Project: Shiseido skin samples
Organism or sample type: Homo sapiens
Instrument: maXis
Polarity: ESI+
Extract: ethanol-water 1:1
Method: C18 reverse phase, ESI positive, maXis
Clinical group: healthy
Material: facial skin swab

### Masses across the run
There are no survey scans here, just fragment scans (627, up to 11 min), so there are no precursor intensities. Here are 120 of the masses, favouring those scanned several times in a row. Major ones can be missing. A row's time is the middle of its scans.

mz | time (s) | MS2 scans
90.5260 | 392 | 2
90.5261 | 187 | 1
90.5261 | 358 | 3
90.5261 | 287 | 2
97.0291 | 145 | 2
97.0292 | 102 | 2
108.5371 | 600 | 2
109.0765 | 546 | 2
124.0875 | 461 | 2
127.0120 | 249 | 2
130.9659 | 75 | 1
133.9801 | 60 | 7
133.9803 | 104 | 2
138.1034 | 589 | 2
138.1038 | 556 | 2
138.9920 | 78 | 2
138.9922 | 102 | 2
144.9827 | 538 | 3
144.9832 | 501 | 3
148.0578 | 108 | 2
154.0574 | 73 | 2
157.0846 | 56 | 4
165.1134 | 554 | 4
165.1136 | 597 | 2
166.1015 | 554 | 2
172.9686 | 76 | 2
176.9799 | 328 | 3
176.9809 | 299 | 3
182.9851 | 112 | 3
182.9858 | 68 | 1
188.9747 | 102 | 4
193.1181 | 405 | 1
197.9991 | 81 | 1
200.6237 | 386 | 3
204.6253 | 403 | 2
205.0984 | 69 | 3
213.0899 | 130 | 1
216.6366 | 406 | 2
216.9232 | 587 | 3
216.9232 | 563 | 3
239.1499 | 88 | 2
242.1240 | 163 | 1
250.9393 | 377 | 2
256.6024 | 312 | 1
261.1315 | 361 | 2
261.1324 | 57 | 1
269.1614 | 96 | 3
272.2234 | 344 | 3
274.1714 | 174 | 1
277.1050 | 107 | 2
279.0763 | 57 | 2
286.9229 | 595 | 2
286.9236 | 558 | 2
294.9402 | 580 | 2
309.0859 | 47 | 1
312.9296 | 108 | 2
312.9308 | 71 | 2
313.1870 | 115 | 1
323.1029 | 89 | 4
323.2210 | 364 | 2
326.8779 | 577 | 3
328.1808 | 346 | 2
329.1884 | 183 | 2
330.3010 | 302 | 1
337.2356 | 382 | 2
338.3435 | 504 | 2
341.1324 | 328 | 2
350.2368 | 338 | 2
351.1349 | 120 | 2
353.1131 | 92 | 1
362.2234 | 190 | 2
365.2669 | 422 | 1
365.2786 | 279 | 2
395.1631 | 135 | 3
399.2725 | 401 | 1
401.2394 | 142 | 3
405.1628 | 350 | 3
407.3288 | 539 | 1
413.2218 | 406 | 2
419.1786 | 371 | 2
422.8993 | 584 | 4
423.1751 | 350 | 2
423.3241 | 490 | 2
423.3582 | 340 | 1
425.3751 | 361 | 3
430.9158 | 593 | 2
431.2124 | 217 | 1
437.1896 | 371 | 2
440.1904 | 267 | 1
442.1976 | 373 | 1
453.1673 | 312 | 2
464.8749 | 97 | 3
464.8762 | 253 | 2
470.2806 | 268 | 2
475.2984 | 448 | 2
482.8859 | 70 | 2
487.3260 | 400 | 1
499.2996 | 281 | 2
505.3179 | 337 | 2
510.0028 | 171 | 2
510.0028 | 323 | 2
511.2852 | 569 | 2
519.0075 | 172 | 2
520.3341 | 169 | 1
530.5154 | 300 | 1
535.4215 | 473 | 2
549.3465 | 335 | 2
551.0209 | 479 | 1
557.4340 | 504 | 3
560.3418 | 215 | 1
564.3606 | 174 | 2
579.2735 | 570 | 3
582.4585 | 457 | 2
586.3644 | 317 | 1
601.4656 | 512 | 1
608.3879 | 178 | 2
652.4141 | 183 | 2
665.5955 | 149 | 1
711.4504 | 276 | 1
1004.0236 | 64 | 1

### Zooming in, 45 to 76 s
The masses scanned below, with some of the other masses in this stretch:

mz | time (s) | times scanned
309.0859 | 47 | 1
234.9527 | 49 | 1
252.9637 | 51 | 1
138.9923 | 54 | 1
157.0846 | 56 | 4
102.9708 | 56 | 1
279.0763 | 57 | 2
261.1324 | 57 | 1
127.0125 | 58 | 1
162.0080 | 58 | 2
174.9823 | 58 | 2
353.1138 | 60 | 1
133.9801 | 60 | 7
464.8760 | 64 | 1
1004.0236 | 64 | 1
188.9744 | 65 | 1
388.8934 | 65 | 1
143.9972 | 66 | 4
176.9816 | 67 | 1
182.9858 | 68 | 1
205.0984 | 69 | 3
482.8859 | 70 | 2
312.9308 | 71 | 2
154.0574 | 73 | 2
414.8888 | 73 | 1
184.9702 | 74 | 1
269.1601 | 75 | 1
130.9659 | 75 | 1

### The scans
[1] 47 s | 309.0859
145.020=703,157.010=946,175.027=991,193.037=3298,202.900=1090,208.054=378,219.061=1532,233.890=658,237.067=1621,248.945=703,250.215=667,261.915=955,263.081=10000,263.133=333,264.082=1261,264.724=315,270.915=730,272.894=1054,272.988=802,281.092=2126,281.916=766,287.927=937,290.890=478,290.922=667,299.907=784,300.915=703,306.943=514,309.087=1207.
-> Likely formula C17H12N2O4 ([M+H]+, ion C17H13N2O4+). This scan alone may not settle the call.
Candidates for C17H12N2O4 [M+H]+, with the chance of each: 40% Flazin, O=C(O)c1cc2c([nH]c3ccccc32)c(-c2ccc(CO)o2)n1; 60% other
Assigned peaks: 237.067 C14H9N2O2+ (C3H4O2 lost); 263.081 C16H11N2O2+ (CH2O2 lost); 281.092 C16H13N2O3+ (CO lost); 309.087 C17H13N2O4+ (precursor)

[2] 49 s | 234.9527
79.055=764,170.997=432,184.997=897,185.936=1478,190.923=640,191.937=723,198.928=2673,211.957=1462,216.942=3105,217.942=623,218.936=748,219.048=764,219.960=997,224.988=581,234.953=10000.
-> Likely inorganic or metal-containing ion. This scan alone may not settle the call.

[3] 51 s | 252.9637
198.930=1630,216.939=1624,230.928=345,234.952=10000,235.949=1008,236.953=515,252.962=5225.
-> Likely inorganic or metal-containing ion.

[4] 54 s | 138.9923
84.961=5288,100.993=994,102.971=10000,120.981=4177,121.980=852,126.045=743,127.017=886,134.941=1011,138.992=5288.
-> Probably not a sample metabolite as such: calcium adduct ion, CaCH7O5+.

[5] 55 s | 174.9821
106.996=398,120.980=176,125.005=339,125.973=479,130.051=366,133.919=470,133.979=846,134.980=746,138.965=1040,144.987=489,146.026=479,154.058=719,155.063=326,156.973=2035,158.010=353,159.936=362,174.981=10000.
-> Likely inorganic or metal-containing ion. This scan alone may not settle the call.

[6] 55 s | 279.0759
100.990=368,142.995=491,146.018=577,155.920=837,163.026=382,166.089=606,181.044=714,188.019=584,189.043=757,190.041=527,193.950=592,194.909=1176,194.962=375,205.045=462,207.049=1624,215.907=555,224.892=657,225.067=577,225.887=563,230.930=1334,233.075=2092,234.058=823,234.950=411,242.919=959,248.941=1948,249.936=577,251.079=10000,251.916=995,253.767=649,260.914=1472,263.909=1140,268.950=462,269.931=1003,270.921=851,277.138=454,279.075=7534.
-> Tentative composition C16H11N2O3+. This scan alone may not settle the call.

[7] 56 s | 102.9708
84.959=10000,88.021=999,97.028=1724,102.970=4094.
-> Likely inorganic or metal-containing ion. This scan alone may not settle the call.

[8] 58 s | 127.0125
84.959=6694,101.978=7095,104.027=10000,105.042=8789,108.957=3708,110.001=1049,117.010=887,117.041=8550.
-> Likely inorganic or metal-containing ion. This scan alone may not settle the call.

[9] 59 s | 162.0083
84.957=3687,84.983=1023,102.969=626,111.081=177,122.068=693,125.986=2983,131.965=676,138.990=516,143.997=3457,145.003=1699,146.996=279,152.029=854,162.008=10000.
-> Likely inorganic or metal-containing ion. This scan alone may not settle the call.

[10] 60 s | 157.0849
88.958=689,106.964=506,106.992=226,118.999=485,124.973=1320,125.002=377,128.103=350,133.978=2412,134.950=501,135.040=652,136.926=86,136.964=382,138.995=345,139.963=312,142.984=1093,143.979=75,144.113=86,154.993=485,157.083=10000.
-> Likely inorganic or metal-containing ion. This scan alone may not settle the call.

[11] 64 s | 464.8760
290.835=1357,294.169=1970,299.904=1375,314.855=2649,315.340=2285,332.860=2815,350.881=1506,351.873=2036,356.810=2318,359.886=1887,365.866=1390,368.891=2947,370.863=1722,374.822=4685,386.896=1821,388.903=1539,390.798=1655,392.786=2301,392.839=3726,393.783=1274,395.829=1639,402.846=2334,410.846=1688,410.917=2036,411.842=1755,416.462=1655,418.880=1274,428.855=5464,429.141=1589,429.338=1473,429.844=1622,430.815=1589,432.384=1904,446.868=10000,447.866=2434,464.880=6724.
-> Precursor loses H2O to 446.868, 2 H2O to 428.855, 3 H2O to 410.846.

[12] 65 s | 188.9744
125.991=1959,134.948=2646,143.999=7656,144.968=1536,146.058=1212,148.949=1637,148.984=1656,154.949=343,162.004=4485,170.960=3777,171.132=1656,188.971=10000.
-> Likely inorganic or metal-containing ion. This scan alone may not settle the call.

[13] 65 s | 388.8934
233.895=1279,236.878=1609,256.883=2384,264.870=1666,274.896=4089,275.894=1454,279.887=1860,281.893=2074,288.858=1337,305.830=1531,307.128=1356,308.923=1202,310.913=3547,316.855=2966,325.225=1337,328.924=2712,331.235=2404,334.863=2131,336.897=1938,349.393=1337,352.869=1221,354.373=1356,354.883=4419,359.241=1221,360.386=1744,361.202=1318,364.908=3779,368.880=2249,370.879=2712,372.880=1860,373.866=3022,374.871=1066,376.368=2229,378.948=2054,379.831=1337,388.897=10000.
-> Precursor loses 2 H2O to 352.869, 3 H2O to 334.863.

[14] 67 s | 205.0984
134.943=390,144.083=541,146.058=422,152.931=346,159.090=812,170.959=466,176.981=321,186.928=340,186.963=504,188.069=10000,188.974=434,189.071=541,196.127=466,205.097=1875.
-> Tentative composition C11H13N2O2+. This scan alone may not settle the call.

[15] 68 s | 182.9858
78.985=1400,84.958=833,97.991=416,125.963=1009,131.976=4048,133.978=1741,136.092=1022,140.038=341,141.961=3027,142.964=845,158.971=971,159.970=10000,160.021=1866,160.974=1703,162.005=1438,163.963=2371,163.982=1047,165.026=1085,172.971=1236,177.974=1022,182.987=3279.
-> Tentative composition C9H4NaOS+. This scan alone may not settle the call. Some main peaks are unassigned, so the spectrum may be mixed.

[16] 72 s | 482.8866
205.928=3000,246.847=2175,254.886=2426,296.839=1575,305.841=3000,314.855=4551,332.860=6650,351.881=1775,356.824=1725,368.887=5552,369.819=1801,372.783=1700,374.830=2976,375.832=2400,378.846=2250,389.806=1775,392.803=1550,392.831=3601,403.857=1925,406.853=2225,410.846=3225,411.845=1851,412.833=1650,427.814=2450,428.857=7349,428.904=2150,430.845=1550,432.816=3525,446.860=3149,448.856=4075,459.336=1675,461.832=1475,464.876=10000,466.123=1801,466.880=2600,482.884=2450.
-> Precursor loses H2O to 464.876, 3 H2O to 428.857.

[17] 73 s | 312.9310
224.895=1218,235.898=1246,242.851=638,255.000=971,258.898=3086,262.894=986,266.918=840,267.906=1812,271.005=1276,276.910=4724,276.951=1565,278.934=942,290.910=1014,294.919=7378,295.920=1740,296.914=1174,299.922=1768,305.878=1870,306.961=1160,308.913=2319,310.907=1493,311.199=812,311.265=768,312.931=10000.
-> Likely inorganic or metal-containing ion. This scan alone may not settle the call.

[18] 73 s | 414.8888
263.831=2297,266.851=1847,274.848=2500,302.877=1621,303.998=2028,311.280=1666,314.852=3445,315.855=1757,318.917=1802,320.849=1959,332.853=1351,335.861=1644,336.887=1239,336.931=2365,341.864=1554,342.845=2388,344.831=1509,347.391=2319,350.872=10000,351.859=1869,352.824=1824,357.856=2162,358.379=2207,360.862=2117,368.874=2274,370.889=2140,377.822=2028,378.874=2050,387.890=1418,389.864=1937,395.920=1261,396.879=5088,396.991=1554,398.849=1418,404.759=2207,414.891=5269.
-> Precursor loses H2O to 396.879, CH2O2 + H2O to 350.872.

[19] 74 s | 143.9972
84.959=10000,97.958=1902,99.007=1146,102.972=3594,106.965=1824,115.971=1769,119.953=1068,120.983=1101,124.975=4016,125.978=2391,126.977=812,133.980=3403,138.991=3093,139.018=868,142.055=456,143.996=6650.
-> Likely inorganic or metal-containing ion.

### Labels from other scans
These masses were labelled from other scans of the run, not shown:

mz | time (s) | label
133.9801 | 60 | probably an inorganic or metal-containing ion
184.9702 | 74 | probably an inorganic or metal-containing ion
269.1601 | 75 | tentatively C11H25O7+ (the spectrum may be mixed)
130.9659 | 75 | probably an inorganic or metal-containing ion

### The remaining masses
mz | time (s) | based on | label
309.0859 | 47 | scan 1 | probably C17H12N2O4 [M+H]+
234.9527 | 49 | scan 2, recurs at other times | probably an inorganic or metal-containing ion (perhaps background, or a peak's tail)
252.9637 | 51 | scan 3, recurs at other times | probably an inorganic or metal-containing ion (perhaps background, or a peak's tail)
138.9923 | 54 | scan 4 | probably a calcium adduct ion
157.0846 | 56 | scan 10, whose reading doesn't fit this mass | no label
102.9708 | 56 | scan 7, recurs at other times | probably an inorganic or metal-containing ion (perhaps background, or a peak's tail)
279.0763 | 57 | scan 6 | tentatively C16H11N2O3+
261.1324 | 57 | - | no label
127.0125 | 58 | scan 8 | probably an inorganic or metal-containing ion
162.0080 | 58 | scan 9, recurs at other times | probably an inorganic or metal-containing ion (perhaps background, or a peak's tail)
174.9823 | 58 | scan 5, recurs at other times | probably an inorganic or metal-containing ion (perhaps background, or a peak's tail)
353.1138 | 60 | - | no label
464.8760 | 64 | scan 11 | no label
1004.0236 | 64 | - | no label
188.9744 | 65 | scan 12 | probably an inorganic or metal-containing ion
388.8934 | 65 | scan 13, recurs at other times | no label (perhaps background, or a peak's tail)
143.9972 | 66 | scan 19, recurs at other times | probably an inorganic or metal-containing ion (perhaps background, or a peak's tail)
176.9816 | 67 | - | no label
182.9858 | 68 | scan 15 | tentatively C9H4NaOS+ (the spectrum may be mixed)
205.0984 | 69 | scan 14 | tentatively C11H13N2O2+
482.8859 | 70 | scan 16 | no label
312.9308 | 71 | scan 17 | probably an inorganic or metal-containing ion
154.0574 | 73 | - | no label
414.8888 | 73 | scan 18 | no label